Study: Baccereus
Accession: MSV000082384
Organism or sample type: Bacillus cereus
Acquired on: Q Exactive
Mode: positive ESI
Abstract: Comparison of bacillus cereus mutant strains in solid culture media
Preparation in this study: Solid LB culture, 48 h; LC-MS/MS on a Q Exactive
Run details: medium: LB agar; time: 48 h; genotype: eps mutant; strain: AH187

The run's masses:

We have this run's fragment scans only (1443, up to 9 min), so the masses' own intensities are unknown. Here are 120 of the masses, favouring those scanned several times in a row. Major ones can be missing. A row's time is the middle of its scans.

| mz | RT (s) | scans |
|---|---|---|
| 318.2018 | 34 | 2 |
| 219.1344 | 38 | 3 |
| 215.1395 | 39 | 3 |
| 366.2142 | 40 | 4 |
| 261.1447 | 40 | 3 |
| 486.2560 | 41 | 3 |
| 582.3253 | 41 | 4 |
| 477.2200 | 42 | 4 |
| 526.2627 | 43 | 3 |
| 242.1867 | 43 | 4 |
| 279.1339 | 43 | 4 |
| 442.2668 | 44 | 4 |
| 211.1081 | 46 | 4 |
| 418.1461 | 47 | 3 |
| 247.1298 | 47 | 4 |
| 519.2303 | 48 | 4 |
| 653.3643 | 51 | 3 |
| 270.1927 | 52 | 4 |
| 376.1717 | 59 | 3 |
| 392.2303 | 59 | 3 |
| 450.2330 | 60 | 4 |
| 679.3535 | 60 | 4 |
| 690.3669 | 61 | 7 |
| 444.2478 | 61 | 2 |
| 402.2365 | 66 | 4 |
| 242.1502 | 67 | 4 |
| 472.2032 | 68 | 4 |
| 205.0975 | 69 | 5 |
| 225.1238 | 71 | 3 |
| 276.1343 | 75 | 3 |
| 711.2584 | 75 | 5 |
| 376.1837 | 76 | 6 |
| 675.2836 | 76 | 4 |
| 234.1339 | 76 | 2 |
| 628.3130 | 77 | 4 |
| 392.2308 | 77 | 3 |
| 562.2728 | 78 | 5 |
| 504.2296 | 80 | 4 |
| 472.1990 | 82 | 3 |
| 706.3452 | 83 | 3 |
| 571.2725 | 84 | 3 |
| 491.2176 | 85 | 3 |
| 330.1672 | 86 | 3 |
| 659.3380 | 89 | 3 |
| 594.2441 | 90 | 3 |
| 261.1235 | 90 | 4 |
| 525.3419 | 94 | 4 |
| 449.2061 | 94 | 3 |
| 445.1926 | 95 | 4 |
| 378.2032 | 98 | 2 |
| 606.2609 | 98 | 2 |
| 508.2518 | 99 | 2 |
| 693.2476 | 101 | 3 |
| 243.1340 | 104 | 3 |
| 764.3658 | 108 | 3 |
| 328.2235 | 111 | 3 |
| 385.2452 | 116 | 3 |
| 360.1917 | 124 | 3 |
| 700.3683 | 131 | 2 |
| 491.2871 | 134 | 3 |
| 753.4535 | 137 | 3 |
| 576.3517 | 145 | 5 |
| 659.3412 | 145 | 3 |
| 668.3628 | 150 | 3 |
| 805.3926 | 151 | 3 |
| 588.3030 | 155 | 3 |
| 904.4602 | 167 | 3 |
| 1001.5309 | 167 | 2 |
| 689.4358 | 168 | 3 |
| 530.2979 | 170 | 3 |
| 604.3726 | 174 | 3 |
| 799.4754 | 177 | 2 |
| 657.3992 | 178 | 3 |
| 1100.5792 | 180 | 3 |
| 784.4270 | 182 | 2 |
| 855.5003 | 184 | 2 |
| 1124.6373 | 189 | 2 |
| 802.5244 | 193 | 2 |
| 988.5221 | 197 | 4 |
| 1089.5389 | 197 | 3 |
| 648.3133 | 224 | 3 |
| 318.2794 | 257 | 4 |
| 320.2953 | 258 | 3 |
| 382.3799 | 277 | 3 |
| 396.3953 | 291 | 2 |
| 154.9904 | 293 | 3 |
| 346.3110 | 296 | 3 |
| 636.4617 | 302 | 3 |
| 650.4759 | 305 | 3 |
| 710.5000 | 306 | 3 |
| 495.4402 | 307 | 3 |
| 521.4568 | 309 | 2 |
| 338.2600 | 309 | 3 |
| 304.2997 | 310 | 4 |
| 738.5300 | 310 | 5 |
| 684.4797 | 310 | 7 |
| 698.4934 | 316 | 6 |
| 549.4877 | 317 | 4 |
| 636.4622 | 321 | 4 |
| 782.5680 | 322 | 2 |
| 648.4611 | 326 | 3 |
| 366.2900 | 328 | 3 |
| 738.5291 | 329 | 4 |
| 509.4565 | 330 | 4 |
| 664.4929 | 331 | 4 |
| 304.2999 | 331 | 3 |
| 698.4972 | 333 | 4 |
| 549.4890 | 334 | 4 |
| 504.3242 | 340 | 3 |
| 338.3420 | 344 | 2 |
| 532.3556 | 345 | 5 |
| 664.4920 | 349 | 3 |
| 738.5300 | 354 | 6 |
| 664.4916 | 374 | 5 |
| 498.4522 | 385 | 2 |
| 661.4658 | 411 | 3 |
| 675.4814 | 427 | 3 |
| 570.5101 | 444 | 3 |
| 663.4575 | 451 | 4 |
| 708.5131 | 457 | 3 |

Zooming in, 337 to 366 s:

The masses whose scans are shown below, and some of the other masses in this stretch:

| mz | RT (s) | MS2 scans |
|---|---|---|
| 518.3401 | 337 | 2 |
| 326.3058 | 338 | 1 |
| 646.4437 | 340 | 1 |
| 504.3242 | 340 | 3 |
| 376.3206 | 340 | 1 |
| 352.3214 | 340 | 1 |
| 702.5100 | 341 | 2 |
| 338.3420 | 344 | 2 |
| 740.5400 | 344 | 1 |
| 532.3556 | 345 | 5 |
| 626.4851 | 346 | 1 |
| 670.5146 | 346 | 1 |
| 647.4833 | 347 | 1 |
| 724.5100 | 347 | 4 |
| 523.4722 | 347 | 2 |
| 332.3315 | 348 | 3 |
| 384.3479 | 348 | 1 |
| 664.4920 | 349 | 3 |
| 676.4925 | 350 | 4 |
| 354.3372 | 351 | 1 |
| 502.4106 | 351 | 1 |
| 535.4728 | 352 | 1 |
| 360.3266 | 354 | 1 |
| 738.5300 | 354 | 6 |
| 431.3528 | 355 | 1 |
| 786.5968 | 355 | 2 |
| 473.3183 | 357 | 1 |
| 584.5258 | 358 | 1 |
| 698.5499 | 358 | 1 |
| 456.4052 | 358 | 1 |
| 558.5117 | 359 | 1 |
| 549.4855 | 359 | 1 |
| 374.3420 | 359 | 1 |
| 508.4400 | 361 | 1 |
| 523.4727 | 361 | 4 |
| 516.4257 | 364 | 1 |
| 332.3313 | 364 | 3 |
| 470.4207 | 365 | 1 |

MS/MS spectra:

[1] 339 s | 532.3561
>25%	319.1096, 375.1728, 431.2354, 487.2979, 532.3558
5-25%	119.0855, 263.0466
Ranked ion formulas (unconfirmed): C31H51NO4P+, score 0.87. Top candidate: [M+H]+ of C31H50NO4P. Assuming C31H51NO4P+: peaks explained: 487.2979 C29H44O4P+, 431.2354 C25H36O4P+, 375.1728 C21H28O4P+, 319.1096 C17H20O4P+, 263.0466 C13H12O4P+, 119.0855 C9H11+. Neutral losses: C2H7N to 487.2979.

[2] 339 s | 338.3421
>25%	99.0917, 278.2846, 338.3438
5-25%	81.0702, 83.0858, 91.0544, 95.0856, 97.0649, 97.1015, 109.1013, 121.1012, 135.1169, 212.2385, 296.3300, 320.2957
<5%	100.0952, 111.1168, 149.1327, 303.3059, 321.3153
Ion C22H44NO+, likely [M+H]+ of C22H43NO; structure open.
Assigned peaks: 338.3438 precursor; 321.3153 C22H41O+ (loss of NH3); 303.3059 C22H39+ (loss of H2O + NH3); 278.2846 C19H36N+ (loss of C3H8O); 212.2385 C14H30N+; 149.1327 C11H17+; 135.1169 C10H15+; 121.1012 C9H13+; 111.1168 C8H15+; 109.1013 C8H13+; 97.1015 C7H13+; 97.0649 C6H9O+; 95.0856 C7H11+; 91.0544 C7H7+; 83.0858 C6H11+; 81.0702 C6H9+

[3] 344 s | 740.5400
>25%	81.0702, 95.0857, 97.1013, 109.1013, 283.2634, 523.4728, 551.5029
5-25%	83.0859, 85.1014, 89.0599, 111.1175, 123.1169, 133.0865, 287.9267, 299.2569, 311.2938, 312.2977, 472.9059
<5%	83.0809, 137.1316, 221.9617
Tentative composition C38H79NO10P+.
Assigned peaks: 551.5029 C35H67O4+; 523.4728 C33H63O4+; 311.2938 C20H39O2+; 283.2634 C18H35O2+; 137.1316 C10H17+; 123.1169 C9H15+; 111.1175 C8H15+; 109.1013 C8H13+; 97.1013 C7H13+; 95.0857 C7H11+; 85.1014 C6H13+; 83.0859 C6H11+; 81.0702 C6H9+

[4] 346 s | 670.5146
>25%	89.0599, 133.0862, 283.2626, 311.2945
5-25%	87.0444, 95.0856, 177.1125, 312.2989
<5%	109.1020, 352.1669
By mass alone: 133.0862 C6H13O3+, 95.0856 C7H11+, 89.0599 C4H9O2+, 87.0444 C4H7O2+. Possible markers: 133.0862 (polyethylene glycol unit), 89.0599 (polyethylene glycol unit).

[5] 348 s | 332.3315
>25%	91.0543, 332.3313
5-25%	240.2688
[M]+ of C23H42N; a weak lead is Benzyl-dimethyl-tetradecylammonium, CCCCCCCCCCCCCC[N+](C)(C)Cc1ccccc1 or something close to it. Likely class: Benzene and substituted derivatives.
Assigned peaks: 332.3313 precursor; 240.2688 C16H34N+ (loss of C7H8); 91.0543 C7H7+

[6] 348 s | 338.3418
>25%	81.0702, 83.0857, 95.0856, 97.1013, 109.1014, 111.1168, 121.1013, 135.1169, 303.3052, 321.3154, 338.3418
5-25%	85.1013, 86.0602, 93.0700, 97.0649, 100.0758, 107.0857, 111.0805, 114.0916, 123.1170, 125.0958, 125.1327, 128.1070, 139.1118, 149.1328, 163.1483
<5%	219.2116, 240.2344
The ion is C22H44NO+.
Assigned peaks: 338.3418 precursor; 321.3154 C22H41O+ (loss of NH3); 303.3052 C22H39+ (loss of H2O + NH3); 163.1483 C12H19+; 149.1328 C11H17+; 139.1118 C9H15O+; 135.1169 C10H15+; 128.1070 C7H14NO+; 125.1327 C9H17+; 125.0958 C8H13O+; 123.1170 C9H15+; 121.1013 C9H13+; 114.0916 C6H12NO+; 111.1168 C8H15+; 111.0805 C7H11O+; 109.1014 C8H13+; 107.0857 C8H11+; 100.0758 C5H10NO+; 97.1013 C7H13+; 97.0649 C6H9O+; 95.0856 C7H11+; 93.0700 C7H9+; 86.0602 C4H8NO+; 85.1013 C6H13+; 83.0857 C6H11+; 81.0702 C6H9+

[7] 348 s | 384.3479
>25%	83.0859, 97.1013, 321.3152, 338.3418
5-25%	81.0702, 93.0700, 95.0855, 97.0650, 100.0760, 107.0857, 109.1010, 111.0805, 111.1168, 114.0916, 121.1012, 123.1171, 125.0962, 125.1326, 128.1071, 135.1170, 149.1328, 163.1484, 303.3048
Ion C23H46NO3+, likely [M+H]+ of C23H45NO3; structure open.
Candidates for C23H45NO3 [M+H]+, with the chance of each: 23-amino-23-oxotricosanoic acid, NC(=O)CCCCCCCCCCCCCCCCCCCCCC(=O)O (14%); other (86%)
Assigned peaks: 338.3418 C22H44NO+ (loss of CH2O2); 321.3152 C22H41O+ (loss of CH5NO2); 303.3048 C22H39+; 163.1484 C12H19+; 149.1328 C11H17+; 135.1170 C10H15+; 128.1071 C7H14NO+; 125.1326 C9H17+; 125.0962 C8H13O+; 123.1171 C9H15+; 121.1012 C9H13+; 114.0916 C6H12NO+; 111.1168 C8H15+; 111.0805 C7H11O+; 109.1010 C8H13+; 107.0857 C8H11+; 100.0760 C5H10NO+; 97.1013 C7H13+; 97.0650 C6H9O+; 95.0855 C7H11+; 93.0700 C7H9+; 83.0859 C6H11+; 81.0702 C6H9+

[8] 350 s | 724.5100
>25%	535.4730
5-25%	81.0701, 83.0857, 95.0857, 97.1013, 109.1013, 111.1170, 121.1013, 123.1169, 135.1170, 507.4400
PG 31:1, C37H71O10P, [M+NH4]+; phosphatidylglycerol (or its isomer BMP) by its class-specific fragments.
Assigned peaks: 535.4730 C34H63O4+; 507.4400 C32H59O4+; 135.1170 C10H15+; 123.1169 C9H15+; 121.1013 C9H13+; 111.1170 C8H15+; 109.1013 C8H13+; 97.1013 C7H13+; 95.0857 C7H11+; 83.0857 C6H11+; 81.0701 C6H9+

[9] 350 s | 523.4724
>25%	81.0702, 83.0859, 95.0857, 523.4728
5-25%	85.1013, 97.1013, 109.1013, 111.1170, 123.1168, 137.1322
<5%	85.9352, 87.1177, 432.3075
Tentative composition C33H63O4+.
Assigned peaks: 523.4728 precursor; 137.1322 C10H17+; 123.1168 C9H15+; 111.1170 C8H15+; 109.1013 C8H13+; 97.1013 C7H13+; 95.0857 C7H11+; 87.1177 C6H15+; 85.1013 C6H13+; 83.0859 C6H11+; 81.0702 C6H9+

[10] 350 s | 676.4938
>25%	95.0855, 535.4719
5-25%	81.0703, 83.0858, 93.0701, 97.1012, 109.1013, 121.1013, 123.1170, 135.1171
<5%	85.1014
Lipid: PE 31:1 (C36H70NO8P, [M+H]+).
Assigned peaks: 535.4719 C34H63O4+; 135.1171 C10H15+; 123.1170 C9H15+; 121.1013 C9H13+; 109.1013 C8H13+; 97.1012 C7H13+; 95.0855 C7H11+; 93.0701 C7H9+; 85.1014 C6H13+; 83.0858 C6H11+; 81.0703 C6H9+

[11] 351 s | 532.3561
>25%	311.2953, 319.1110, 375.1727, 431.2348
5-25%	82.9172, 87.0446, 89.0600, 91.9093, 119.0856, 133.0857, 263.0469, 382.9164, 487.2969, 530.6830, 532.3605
Ranked ion formulas (unconfirmed): C31H51NO4P+, score 0.75. Top candidate: [M+H]+ of C31H50NO4P. Assuming C31H51NO4P+: fragment formulas: 487.2969 C29H44O4P+, 431.2348 C25H36O4P+, 375.1727 C21H28O4P+, 319.1110 C17H20O4P+, 263.0469 C13H12O4P+, 119.0856 C9H11+. Neutral losses: C2H7N to 487.2969.

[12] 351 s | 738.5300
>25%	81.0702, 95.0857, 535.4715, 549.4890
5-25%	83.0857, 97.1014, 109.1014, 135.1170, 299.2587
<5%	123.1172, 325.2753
[M+NH4]+ of PG 32:1, C38H73O10P (rule-based lipid annotation). Sum composition; the individual chains are not resolved.
Assigned peaks: 549.4890 C35H65O4+; 535.4715 C34H63O4+; 325.2753 C20H37O3+; 299.2587 C18H35O3+; 135.1170 C10H15+; 123.1172 C9H15+; 109.1014 C8H13+; 97.1014 C7H13+; 95.0857 C7H11+; 83.0857 C6H11+; 81.0702 C6H9+

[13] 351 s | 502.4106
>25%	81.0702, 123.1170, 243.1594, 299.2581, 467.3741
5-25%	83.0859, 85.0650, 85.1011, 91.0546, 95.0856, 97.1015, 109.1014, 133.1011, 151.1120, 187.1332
Tentative composition C28H56NO6+.
Assigned peaks: 467.3741 C28H51O5+ (loss of H2O + NH3); 299.2581 C18H35O3+; 243.1594 C13H23O4+; 187.1332 C10H19O3+; 151.1120 C10H15O+; 133.1011 C10H13+; 123.1170 C9H15+; 109.1014 C8H13+; 97.1015 C7H13+; 95.0856 C7H11+; 91.0546 C7H7+; 85.1011 C6H13+; 85.0650 C5H9O+; 83.0859 C6H11+; 81.0702 C6H9+

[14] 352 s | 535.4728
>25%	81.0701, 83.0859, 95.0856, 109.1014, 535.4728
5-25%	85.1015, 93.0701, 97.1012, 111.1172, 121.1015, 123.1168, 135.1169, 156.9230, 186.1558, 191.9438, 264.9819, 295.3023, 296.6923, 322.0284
The ion is C34H63O4+.
Assigned peaks: 535.4728 precursor; 135.1169 C10H15+; 123.1168 C9H15+; 121.1015 C9H13+; 111.1172 C8H15+; 109.1014 C8H13+; 97.1012 C7H13+; 95.0856 C7H11+; 93.0701 C7H9+; 85.1015 C6H13+; 83.0859 C6H11+; 81.0701 C6H9+

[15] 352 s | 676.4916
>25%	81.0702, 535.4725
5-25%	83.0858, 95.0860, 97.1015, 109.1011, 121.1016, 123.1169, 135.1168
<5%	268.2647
PE 31:1, C36H70NO8P, [M+H]+; phosphatidylethanolamine by its class-specific fragments.
Assigned peaks: 535.4725 C34H63O4+; 268.2647 C17H34NO+; 135.1168 C10H15+; 123.1169 C9H15+; 121.1016 C9H13+; 109.1011 C8H13+; 97.1015 C7H13+; 95.0860 C7H11+; 83.0858 C6H11+; 81.0702 C6H9+

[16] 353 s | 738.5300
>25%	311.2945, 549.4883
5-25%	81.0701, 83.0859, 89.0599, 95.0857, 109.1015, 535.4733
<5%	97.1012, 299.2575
Level 3: PG 32:1 | C38H73O10P | [M+NH4]+.
Assigned peaks: 549.4883 C35H65O4+; 535.4733 C34H63O4+; 311.2945 C20H39O2+; 299.2575 C18H35O3+; 109.1015 C8H13+; 97.1012 C7H13+; 95.0857 C7H11+; 83.0859 C6H11+; 81.0701 C6H9+

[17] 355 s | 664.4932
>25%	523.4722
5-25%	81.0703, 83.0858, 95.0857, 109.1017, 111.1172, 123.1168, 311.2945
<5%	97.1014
PE 30:0, C35H70NO8P, [M+H]+; phosphatidylethanolamine by its class-specific fragments.
Assigned peaks: 523.4722 C33H63O4+; 311.2945 C20H39O2+; 123.1168 C9H15+; 111.1172 C8H15+; 109.1017 C8H13+; 97.1014 C7H13+; 95.0857 C7H11+; 83.0858 C6H11+; 81.0703 C6H9+

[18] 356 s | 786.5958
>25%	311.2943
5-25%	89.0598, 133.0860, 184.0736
[M+NH4]+ of C40H80O13; a weak lead is CCCCCCCCCCCCCCCCCC(=O)OCCOCCOCCOCCOCCOCCOCCOCCOCCOCCOCCO or something close to it. Likely class: Fatty Acyls.
Assigned peaks: 311.2943 C20H39O2+; 133.0860 C6H13O3+; 89.0598 C4H9O2+

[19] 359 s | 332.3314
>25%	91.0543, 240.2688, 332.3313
[M]+ of C23H42N; a weak lead is Benzyl-dimethyl-tetradecylammonium, CCCCCCCCCCCCCC[N+](C)(C)Cc1ccccc1 or something close to it.
Assigned peaks: 332.3313 precursor; 240.2688 C16H34N+ (loss of C7H8); 91.0543 C7H7+

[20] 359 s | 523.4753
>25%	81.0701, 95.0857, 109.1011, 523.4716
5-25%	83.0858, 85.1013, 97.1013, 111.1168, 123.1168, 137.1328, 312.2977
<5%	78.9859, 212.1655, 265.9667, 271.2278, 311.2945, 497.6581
Tentative composition C33H63O4+.
Assigned peaks: 523.4716 precursor; 311.2945 C20H39O2+; 271.2278 C16H31O3+; 137.1328 C10H17+; 123.1168 C9H15+; 111.1168 C8H15+; 109.1011 C8H13+; 97.1013 C7H13+; 95.0857 C7H11+; 85.1013 C6H13+; 83.0858 C6H11+; 81.0701 C6H9+

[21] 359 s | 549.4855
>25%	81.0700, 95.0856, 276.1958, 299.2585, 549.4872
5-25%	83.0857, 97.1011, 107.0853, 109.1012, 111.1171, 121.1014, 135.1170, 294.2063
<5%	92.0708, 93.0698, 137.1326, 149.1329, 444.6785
Ranked ion formulas (unconfirmed): C30H65N2O6+, score 0.11. By mass alone: 135.1170 C10H15+, 121.1014 C9H13+, 111.1171 C8H15+, 109.1012 C8H13+, 107.0853 C8H11+, 97.1011 C7H13+, 95.0856 C7H11+, 83.0857 C6H11+, 81.0700 C6H9+.

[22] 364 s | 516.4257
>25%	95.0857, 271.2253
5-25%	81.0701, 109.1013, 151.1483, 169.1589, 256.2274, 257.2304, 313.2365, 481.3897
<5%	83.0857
Tentative composition C29H58NO6+.
Assigned peaks: 481.3897 C29H53O5+ (loss of H2O + NH3); 313.2365 C18H33O4+; 256.2274 C15H30NO2+; 169.1589 C11H21O+; 151.1483 C11H19+; 109.1013 C8H13+; 95.0857 C7H11+; 83.0857 C6H11+; 81.0701 C6H9+

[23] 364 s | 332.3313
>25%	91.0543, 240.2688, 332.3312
[M]+ of C23H42N: Benzyl-dimethyl-tetradecylammonium, CCCCCCCCCCCCCC[N+](C)(C)Cc1ccccc1, or an isomer much like it.
Assigned peaks: 332.3312 precursor; 240.2688 C16H34N+ (loss of C7H8); 91.0543 C7H7+

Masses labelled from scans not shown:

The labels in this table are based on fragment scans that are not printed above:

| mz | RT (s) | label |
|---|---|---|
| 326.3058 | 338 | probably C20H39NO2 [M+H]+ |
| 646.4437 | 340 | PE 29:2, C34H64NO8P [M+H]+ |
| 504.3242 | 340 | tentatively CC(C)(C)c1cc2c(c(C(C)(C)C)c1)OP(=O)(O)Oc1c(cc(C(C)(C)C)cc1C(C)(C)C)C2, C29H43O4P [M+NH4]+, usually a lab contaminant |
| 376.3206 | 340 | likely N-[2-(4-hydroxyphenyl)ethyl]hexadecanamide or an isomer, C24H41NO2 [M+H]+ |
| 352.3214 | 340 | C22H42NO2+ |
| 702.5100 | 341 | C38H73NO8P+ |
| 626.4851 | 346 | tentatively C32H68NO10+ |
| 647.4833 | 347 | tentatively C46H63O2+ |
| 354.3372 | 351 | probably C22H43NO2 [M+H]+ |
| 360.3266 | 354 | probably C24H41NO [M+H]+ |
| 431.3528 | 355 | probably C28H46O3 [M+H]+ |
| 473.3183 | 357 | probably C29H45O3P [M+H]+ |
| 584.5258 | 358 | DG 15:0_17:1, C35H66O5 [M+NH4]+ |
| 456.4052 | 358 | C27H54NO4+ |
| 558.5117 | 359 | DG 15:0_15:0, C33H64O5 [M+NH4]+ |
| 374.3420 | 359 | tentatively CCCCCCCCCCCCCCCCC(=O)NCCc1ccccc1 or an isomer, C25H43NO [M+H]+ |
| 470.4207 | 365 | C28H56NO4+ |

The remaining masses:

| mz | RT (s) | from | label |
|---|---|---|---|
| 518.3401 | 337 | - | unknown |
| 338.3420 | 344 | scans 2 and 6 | probably C22H43NO [M+H]+ |
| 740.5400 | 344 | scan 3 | tentatively C38H79NO10P+ |
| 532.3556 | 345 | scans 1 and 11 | unknown |
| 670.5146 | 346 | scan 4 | unknown |
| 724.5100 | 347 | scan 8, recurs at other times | PG 31:1 or its isomer BMP, C37H71O10P [M+NH4]+ (perhaps background, or a peak's tail) |
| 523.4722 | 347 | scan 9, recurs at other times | tentatively C33H63O4+ (perhaps background, or a peak's tail) |
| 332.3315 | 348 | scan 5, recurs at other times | tentatively Benzyl-dimethyl-tetradecylammonium or an isomer, C23H42N [M]+, usually a lab contaminant (perhaps background, or a peak's tail) |
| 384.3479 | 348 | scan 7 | probably C23H45NO3 [M+H]+ |
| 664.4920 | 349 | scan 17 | PE 30:0, C35H70NO8P [M+H]+ |
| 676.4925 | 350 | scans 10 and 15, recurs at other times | PE 31:1, C36H70NO8P [M+H]+ (perhaps background, or a peak's tail) |
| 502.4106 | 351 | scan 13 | tentatively C28H56NO6+ |
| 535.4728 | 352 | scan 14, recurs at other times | C34H63O4+ (perhaps background, or a peak's tail) |
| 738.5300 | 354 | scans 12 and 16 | PG 32:1 or its isomer BMP, C38H73O10P [M+NH4]+ |
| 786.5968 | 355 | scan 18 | tentatively CCCCCCCCCCCCCCCCCC(=O)OCCOCCOCCOCCOCCOCCOCCOCCOCCOCCOCCO or an isomer, C40H80O13 [M+NH4]+, usually a lab contaminant |
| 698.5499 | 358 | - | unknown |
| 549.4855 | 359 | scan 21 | unknown |
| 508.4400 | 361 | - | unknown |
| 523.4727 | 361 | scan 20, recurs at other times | tentatively C33H63O4+ (perhaps background, or a peak's tail) |
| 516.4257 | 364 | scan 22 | tentatively C29H58NO6+ |
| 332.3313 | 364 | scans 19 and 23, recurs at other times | Benzyl-dimethyl-tetradecylammonium or an isomer, C23H42N [M]+, usually a lab contaminant (perhaps background, or a peak's tail) |